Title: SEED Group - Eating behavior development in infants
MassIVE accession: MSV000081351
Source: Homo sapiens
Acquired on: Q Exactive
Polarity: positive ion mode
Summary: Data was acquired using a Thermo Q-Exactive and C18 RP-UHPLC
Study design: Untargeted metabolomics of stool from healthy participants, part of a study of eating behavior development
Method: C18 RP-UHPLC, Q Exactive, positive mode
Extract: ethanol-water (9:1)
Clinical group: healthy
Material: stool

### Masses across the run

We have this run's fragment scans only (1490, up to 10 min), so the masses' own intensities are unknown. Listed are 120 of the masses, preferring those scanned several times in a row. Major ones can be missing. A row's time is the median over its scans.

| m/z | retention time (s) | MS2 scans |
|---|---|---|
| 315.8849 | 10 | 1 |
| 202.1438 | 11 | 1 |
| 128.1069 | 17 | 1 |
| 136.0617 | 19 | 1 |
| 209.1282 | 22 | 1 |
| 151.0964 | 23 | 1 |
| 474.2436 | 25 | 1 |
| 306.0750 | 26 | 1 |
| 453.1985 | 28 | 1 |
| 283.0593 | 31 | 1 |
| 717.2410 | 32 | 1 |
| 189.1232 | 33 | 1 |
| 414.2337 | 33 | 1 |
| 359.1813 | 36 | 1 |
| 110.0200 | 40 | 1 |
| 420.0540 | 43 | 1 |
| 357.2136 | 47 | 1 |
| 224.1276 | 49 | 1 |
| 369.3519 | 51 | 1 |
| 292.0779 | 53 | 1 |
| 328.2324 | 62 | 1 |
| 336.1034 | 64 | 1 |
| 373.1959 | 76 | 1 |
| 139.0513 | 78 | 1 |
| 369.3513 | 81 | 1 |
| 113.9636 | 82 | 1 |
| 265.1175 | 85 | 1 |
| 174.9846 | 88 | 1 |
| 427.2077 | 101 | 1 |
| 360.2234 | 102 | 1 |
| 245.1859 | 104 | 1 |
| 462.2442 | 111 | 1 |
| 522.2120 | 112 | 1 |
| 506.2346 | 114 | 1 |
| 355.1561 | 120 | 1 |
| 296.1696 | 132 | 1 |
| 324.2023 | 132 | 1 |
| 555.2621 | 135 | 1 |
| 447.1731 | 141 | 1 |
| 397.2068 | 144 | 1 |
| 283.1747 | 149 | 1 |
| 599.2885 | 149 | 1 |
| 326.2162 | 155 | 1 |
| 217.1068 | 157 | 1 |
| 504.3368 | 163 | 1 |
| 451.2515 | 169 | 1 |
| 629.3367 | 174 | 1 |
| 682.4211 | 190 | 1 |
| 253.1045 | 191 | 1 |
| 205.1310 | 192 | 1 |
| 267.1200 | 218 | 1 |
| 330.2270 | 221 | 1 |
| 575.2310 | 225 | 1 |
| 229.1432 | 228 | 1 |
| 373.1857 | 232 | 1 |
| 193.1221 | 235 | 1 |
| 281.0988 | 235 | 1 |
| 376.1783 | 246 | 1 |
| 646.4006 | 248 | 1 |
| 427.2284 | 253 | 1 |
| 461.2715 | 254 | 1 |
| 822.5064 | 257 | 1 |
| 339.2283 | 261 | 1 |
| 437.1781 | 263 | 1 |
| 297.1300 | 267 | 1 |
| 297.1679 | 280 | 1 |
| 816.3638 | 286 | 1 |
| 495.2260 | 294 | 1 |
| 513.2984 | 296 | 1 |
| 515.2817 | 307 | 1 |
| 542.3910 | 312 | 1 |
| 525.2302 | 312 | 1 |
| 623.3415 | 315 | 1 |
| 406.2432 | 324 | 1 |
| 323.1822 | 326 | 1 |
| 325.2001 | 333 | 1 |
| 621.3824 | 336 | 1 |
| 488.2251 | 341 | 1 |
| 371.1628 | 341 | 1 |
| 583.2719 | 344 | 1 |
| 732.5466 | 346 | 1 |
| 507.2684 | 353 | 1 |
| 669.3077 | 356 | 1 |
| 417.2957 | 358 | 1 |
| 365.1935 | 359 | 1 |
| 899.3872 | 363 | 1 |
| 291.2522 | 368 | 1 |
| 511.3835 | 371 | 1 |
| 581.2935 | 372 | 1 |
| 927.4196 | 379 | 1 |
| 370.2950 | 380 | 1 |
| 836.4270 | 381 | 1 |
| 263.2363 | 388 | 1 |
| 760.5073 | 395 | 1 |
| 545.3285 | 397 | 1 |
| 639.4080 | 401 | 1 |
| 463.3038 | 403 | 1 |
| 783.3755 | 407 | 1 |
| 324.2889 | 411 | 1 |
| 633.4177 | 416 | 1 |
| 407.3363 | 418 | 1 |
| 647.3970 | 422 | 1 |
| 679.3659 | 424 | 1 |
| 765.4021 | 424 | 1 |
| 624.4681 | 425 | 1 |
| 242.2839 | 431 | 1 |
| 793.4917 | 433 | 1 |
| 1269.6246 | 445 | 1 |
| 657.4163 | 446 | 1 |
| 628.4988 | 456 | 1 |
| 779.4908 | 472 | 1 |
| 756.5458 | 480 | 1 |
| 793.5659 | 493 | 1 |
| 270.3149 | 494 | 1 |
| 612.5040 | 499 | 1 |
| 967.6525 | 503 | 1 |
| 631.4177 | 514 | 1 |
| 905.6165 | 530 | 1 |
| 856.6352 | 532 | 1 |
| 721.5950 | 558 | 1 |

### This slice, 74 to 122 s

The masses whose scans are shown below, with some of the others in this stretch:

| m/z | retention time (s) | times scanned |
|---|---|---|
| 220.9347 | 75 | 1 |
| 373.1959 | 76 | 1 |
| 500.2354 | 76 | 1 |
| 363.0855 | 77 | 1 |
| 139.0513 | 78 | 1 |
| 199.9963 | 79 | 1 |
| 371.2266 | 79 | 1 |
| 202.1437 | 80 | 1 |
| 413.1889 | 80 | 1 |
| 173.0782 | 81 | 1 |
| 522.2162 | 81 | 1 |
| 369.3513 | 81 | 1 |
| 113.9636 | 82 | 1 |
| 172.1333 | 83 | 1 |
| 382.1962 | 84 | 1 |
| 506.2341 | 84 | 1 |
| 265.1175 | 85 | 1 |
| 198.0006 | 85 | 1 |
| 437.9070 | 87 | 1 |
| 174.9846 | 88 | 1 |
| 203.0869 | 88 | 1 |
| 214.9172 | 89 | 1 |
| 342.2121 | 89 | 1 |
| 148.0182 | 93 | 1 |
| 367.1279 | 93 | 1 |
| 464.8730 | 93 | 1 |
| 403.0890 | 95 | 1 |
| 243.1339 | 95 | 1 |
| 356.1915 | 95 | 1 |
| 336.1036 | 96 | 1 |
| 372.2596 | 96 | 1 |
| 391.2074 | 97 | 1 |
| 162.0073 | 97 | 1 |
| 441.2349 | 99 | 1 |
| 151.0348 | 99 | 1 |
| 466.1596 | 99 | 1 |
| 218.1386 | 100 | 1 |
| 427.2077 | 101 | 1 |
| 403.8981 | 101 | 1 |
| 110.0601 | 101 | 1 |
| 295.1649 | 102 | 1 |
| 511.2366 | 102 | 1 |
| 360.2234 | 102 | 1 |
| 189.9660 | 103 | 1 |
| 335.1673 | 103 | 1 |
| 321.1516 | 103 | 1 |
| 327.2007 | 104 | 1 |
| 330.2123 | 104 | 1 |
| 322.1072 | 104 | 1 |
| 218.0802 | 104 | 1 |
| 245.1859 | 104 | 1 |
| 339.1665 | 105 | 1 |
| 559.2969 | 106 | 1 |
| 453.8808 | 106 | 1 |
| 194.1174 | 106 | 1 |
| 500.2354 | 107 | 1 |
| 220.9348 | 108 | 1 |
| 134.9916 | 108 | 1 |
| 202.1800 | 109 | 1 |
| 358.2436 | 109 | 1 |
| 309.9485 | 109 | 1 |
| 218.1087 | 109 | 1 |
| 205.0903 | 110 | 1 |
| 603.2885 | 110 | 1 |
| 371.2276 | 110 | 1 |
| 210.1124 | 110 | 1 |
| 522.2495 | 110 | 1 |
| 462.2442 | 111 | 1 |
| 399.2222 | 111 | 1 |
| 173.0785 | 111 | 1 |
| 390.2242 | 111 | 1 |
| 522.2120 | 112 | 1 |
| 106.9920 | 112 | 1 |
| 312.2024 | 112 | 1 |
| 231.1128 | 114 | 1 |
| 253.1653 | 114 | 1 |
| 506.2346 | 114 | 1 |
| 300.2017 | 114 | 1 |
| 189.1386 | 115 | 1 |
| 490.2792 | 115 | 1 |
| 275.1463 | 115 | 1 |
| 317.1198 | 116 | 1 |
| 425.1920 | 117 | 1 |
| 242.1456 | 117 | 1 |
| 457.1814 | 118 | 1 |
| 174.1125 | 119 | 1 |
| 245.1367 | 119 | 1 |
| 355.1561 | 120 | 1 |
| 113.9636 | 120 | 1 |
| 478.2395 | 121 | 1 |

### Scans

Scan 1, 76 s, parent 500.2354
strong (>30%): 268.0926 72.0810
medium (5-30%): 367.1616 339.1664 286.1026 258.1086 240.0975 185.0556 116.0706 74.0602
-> Assigned product ions: 367.1616 C16H23N4O6+, 286.1026 C11H16N3O6+, 268.0926 C11H14N3O5+, 185.0556 C7H9N2O4+, 116.0706 C5H10NO2+, 72.0810 C4H10N+. Ion formula probably C21H34N5O9+. Estimated probability 0.69.

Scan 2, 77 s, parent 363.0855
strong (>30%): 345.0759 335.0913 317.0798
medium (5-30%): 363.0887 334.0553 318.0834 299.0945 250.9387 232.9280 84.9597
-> Mass differences fit H2O to 345.0759, CO to 335.0913, CH2O2 to 317.0798. Formula candidates: C21H15O6+, score 0.95. If C21H15O6+: peaks explained: 345.0759 C21H13O5+, 335.0913 C20H15O5+, 317.0798 C20H13O4+. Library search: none.

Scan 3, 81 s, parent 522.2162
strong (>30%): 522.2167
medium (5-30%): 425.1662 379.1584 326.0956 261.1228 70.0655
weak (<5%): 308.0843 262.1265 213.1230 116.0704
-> Low-mass fragments fit 116.0704 C5H10NO2+, 70.0655 C4H8N+. Commonly read as 70.0655 (proline immonium), though other structures fit. No formula scored well. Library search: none.

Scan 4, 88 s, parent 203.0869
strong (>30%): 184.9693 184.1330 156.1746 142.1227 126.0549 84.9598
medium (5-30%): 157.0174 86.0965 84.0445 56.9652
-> Low-mass fragments fit 86.0965 C5H12N+, 84.0445 C4H6NO+. Commonly read as 86.0965 (leucine or isoleucine immonium), 84.0445 (glutamate or glutamine fragment), though other structures fit. No formula scored well. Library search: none.

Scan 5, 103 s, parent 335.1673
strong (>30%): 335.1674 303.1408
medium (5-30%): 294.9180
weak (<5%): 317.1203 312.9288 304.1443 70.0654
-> Mass differences fit CH4O to 303.1408. Ion C13H28NaO8+, likely [M+Na]+ of C13H28O8; structure open. This ion alone may not settle the call. Estimated probability 0.74.

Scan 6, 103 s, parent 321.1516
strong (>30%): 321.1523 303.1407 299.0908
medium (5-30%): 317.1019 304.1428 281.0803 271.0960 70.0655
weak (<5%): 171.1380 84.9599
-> Mass differences fit H2O to 303.1407. Ion formula probably C12H26NaO8+. This ion alone may not settle the call.

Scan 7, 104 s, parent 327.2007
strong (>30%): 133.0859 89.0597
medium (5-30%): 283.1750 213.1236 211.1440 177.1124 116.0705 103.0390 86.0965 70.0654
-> Low-mass fragments fit 116.0705 C5H10NO2+, 103.0390 C4H7O3+, 89.0597 C4H9O2+, 86.0965 C5H12N+, 70.0654 C4H8N+. Commonly read as 89.0597 (polyethylene glycol unit), 70.0654 (proline immonium), though other structures fit. No formula scored well. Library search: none.

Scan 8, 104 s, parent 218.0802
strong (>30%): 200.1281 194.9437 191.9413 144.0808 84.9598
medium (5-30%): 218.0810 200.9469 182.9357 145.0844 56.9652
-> Mass differences fit C2H2O3 to 144.0808. Low-mass fragments fit 144.0808 C10H10N+. No formula scored well. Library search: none.

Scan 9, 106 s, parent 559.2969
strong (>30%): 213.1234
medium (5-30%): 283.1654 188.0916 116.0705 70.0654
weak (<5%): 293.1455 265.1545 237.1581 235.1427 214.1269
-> Low-mass fragments fit 116.0705 C5H10NO2+, 70.0654 C4H8N+. Commonly read as 70.0654 (proline immonium), though other structures fit. No formula scored well. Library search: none.

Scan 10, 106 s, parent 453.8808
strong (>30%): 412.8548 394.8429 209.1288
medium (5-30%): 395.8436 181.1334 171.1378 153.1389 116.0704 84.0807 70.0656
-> Likely inorganic or metal-containing ion. Estimated probability 0.80.

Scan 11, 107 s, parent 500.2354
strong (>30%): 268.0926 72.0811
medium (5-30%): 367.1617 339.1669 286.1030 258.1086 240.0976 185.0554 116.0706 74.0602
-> Peaks explained: 367.1617 C16H23N4O6+, 286.1030 C11H16N3O6+, 268.0926 C11H14N3O5+, 72.0811 C4H10N+. Ion formula probably C21H34N5O9+. Estimated probability 0.69.

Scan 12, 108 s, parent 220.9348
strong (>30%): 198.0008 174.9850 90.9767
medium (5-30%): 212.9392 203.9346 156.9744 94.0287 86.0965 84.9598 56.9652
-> Likely inorganic or metal-containing ion. Estimated probability 0.80.

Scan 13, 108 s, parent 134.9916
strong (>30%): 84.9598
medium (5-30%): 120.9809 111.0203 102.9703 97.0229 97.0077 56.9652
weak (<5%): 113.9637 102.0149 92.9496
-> Likely inorganic or metal-containing ion. A better scan would help confirm this. Estimated probability 0.78.

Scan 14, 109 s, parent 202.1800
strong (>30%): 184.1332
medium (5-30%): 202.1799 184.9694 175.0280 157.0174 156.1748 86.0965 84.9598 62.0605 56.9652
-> Mass differences fit CH2O2 to 156.1748. Ion C11H24NO2+, likely [M+H]+ of C11H23NO2; structure open. Some main peaks are unassigned, so the spectrum may be mixed.

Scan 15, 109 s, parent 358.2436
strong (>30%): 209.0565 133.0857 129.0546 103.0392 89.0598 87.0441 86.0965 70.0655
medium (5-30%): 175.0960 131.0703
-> Low-mass fragments fit 103.0392 C4H7O3+, 89.0598 C4H9O2+, 87.0441 C4H7O2+, 86.0965 C5H12N+, 70.0655 C4H8N+. Commonly read as 89.0598 (polyethylene glycol unit), 86.0965 (leucine or isoleucine immonium), 70.0655 (proline immonium), though other structures fit. No formula scored well. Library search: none.

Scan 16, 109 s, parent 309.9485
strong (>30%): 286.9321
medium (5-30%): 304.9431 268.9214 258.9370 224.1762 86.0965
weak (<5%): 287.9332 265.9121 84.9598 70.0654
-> Likely inorganic or metal-containing ion. Estimated probability 0.80.

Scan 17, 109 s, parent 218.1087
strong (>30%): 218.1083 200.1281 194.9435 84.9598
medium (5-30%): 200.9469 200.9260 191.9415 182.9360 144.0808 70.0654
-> No formula scored well. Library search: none.

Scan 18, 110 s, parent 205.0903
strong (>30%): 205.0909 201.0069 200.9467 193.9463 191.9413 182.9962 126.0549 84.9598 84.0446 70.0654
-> No formula scored well. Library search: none.

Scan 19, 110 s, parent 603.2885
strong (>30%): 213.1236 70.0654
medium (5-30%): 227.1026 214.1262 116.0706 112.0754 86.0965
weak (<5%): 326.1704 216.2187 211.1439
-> Low-mass fragments fit 116.0706 C5H10NO2+, 112.0754 C6H10NO+, 86.0965 C5H12N+, 70.0654 C4H8N+. Commonly read as 70.0654 (proline immonium), though other structures fit. No formula scored well. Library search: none.

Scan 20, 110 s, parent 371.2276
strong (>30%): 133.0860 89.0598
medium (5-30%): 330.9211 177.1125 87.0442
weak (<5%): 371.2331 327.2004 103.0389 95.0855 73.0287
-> [M+H]+ of C16H34O9, probably Octaethylene glycol, OCCOCCOCCOCCOCCOCCOCCOCCO. Estimated probability 0.88. Class: Organooxygen compounds.
Chance of each structure for C16H34O9 [M+H]+:
- Octaethylene glycol, OCCOCCOCCOCCOCCOCCOCCOCCO: 0.88
- other: 0.12

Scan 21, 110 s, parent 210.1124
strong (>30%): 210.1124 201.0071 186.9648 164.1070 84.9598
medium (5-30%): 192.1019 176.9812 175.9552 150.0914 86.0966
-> Mass differences fit H2O to 192.1019, CH2O2 to 164.1070, C2H4O2 to 150.0914. The ion is C11H16NO3+. A better scan would help confirm this.

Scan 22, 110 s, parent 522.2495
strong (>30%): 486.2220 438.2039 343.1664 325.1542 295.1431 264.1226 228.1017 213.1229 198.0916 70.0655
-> Low-mass fragments fit 70.0655 C4H8N+. Commonly read as 70.0655 (proline immonium), though other structures fit. No formula scored well. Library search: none.

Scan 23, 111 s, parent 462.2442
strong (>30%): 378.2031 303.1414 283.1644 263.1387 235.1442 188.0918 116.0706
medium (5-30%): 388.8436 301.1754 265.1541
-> Ion C20H36N3O9+, likely [M+H]+ of C20H35N3O9; structure open. Estimated probability 0.84.
Chance of each structure for C20H35N3O9 [M+H]+:
- CC(C)CC(NC(=O)C(C)NCC(=O)C(O)C(O)C(O)CO)C(=O)N1CCCC1C(=O)O (in silico): 0.07
- CCC(C)C(NC(=O)C(C)NCC(=O)C(O)C(O)C(O)CO)C(=O)N1CCCC1C(=O)O (in silico): 0.05
- other: 0.88

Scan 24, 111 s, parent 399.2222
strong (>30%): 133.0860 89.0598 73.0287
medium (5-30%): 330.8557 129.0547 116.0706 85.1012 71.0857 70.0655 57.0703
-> Low-mass fragments fit 116.0706 C5H10NO2+, 89.0598 C4H9O2+, 73.0287 C3H5O2+, 71.0857 C5H11+, 70.0655 C4H8N+. Commonly read as 89.0598 (polyethylene glycol unit), 70.0655 (proline immonium), though other structures fit. No formula scored well. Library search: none.

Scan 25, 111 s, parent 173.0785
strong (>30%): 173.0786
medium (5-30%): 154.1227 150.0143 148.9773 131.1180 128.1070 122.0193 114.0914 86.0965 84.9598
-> No formula scored well. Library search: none.

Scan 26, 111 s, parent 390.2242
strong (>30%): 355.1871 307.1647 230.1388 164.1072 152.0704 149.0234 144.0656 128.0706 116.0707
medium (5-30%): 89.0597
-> Mass differences fit H2O + NH3 to 355.1871. Low-mass fragments fit 164.1072 C10H14NO+, 152.0704 C8H10NO2+, 144.0656 C6H10NO3+, 128.0706 C6H10NO2+, 116.0707 C5H10NO2+. No formula scored well. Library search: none.

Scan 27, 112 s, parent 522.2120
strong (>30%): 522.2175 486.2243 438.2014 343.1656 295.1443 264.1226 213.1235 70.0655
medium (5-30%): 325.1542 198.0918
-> Low-mass fragments fit 70.0655 C4H8N+. Commonly read as 70.0655 (proline immonium), though other structures fit. No formula scored well. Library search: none.

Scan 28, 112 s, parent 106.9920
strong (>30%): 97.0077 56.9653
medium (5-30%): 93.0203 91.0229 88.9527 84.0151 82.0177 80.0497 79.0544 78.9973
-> Reads as calcium adduct ion (CaC3H3N2+). Estimated probability 0.55.

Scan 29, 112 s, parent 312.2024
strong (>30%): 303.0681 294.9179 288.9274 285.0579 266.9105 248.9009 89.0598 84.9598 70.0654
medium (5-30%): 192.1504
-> Low-mass fragments fit 89.0598 C4H9O2+, 70.0654 C4H8N+. Commonly read as 89.0598 (polyethylene glycol unit), 70.0654 (proline immonium), though other structures fit. No formula scored well. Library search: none.

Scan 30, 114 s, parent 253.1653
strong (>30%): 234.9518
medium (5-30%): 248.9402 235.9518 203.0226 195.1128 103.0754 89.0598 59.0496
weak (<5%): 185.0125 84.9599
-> Assigned ions: 103.0754 C5H11O2+, 89.0598 C4H9O2+, 59.0496 C3H7O+. The ion is C11H25O6+. Some main peaks are unassigned, so the spectrum may be mixed.

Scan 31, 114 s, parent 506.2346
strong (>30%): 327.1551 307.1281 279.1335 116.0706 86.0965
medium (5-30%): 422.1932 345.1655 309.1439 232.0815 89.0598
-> Fragments: 279.1335 C14H19N2O4+, 116.0706 C5H10NO2+. Ion C21H36N3O11+, likely [M+H]+ of C21H35N3O11; structure open. Estimated probability 0.90. Class: Carboxylic acids and derivatives.
Chance of each structure for C21H35N3O11 [M+H]+:
- CC(C)CC(NC(=O)C(CC(=O)O)NCC(=O)C(O)C(O)C(O)CO)C(=O)N1CCCC1C(=O)O (in silico): 0.08
- CCC(C)C(NC(=O)C(CC(=O)O)NCC(=O)C(O)C(O)C(O)CO)C(=O)N1CCCC1C(=O)O (in silico): 0.04
- other: 0.88

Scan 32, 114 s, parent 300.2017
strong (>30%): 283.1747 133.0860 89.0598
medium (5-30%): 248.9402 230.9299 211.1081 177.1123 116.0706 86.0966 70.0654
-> Mass differences fit NH3 to 283.1747. Tentatively Hexaethylene glycol, OCCOCCOCCOCCOCCOCCO (C12H26O7, [M+NH4]+). Estimated probability 0.68. Class: Organooxygen compounds.
Chance of each structure for C12H26O7 [M+NH4]+:
- Hexaethylene glycol, OCCOCCOCCOCCOCCOCCO: 0.68
- other: 0.32

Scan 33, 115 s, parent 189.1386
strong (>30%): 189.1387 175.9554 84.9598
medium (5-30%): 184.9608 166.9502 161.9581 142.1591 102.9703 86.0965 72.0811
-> No formula scored well. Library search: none.

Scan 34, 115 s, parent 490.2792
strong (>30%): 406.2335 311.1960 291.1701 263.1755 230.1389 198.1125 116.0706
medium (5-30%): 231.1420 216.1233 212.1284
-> Low-mass fragments fit 116.0706 C5H10NO2+. No formula scored well. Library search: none.

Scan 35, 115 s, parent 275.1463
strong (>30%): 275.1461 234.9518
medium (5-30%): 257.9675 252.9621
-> The ion is C11H24NaO6+. This ion alone may not settle the call. Some main peaks are unassigned, so the spectrum may be mixed.

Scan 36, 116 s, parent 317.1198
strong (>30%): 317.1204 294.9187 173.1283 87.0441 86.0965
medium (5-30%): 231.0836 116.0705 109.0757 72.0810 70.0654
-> Low-mass fragments fit 116.0705 C5H10NO2+, 87.0441 C4H7O2+, 86.0965 C5H12N+, 72.0810 C4H10N+, 70.0654 C4H8N+. Commonly read as 86.0965 (leucine or isoleucine immonium), 70.0654 (proline immonium), though other structures fit. No formula scored well. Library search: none.

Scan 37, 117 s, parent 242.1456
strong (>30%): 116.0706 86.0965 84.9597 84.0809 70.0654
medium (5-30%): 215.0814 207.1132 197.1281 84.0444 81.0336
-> Low-mass fragments fit 116.0706 C5H10NO2+. No formula scored well. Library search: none.

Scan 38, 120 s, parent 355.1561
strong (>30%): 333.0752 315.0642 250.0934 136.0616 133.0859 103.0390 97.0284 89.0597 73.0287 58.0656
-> Low-mass fragments fit 136.0616 C5H6N5+, 103.0390 C4H7O3+, 97.0284 C5H5O2+, 89.0597 C4H9O2+, 58.0656 C3H8N+. Commonly read as 136.0616 (protonated adenine), 89.0597 (polyethylene glycol unit), though other structures fit. No formula scored well. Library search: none.

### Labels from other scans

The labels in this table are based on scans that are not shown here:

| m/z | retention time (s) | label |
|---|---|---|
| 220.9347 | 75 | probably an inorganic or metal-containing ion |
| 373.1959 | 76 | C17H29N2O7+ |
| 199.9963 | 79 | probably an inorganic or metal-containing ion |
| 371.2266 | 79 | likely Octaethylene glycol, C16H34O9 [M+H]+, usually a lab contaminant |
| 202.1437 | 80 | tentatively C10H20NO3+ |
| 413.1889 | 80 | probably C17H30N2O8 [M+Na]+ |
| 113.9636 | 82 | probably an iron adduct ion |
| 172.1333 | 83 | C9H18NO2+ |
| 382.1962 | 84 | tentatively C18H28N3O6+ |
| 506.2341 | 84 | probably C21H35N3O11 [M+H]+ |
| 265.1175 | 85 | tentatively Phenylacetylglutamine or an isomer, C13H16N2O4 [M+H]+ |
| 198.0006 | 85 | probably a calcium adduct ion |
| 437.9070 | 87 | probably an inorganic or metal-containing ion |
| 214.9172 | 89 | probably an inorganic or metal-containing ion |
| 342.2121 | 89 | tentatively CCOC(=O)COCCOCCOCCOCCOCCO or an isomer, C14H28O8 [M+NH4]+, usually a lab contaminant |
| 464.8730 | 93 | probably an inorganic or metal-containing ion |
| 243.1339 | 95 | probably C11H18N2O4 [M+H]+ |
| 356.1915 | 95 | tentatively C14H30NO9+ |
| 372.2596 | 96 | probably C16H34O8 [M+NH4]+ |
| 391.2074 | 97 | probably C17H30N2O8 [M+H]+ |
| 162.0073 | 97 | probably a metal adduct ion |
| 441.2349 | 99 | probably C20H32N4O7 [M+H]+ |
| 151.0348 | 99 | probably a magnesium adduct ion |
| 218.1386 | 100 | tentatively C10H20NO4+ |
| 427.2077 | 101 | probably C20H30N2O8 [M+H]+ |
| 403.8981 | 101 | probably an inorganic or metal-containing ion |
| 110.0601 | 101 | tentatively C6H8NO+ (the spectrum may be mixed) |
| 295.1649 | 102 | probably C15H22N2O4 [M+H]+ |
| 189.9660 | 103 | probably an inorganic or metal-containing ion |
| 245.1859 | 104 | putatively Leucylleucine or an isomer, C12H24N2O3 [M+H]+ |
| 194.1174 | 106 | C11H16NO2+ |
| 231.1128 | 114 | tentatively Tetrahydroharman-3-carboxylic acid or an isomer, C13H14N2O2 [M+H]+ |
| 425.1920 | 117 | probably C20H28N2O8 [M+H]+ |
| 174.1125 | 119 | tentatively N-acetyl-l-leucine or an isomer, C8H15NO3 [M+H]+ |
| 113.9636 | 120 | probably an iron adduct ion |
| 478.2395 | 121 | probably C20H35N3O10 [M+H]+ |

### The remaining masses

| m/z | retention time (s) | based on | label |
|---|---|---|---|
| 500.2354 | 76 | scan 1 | tentatively C21H34N5O9+ |
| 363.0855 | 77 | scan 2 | unknown |
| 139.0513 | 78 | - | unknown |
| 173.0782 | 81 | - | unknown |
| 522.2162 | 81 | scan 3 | unknown |
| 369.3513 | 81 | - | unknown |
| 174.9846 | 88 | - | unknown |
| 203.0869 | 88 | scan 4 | unknown |
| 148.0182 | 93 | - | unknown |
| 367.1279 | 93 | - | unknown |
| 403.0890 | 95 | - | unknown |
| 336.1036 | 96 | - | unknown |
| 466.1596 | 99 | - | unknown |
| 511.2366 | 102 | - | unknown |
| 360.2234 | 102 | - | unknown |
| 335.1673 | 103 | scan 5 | probably C13H28O8 [M+Na]+ |
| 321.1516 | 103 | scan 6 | tentatively C12H26NaO8+ |
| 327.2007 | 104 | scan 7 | unknown |
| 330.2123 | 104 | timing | probably [M+NH4]+ of the molecule that gives 335.1673 (C13H28O8) |
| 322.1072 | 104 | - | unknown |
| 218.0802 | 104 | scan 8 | unknown |
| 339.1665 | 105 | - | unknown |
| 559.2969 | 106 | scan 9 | unknown |
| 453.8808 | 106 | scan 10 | probably an inorganic or metal-containing ion |
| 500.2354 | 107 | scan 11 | tentatively C21H34N5O9+ |
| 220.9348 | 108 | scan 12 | probably an inorganic or metal-containing ion |
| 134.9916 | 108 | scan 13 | probably an inorganic or metal-containing ion |
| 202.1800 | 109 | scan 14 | probably C11H23NO2 [M+H]+ (the spectrum may be mixed) |
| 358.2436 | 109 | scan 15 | unknown |
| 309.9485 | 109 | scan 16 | probably an inorganic or metal-containing ion |
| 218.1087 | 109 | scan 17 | unknown |
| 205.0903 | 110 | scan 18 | unknown |
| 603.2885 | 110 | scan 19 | unknown |
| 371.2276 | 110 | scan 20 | likely Octaethylene glycol, C16H34O9 [M+H]+, usually a lab contaminant |
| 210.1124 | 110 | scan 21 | probably C11H16NO3+ |
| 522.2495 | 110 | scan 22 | unknown |
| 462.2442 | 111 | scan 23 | probably C20H35N3O9 [M+H]+ |
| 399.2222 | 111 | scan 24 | unknown |
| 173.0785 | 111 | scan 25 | unknown |
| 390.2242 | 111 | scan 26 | unknown |
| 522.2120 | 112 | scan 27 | unknown |
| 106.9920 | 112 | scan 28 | probably a calcium adduct ion |
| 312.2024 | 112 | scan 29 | unknown |
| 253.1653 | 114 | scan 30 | probably C11H25O6+ (the spectrum may be mixed) |
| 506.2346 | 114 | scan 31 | probably C21H35N3O11 [M+H]+ |
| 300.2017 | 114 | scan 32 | tentatively Hexaethylene glycol, C12H26O7 [M+NH4]+, usually a lab contaminant |
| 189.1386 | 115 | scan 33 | unknown |
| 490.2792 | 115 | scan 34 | unknown |
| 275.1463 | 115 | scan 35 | probably C11H24NaO6+ (the spectrum may be mixed) |
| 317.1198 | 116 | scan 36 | unknown |
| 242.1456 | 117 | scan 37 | unknown |
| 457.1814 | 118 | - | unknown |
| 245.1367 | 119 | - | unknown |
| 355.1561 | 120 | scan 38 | unknown |

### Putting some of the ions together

- At 103 s, 2 masses probably come from one molecule, C13H28O8: 335.1673 [M+Na]+ and 330.2123 [M+NH4]+.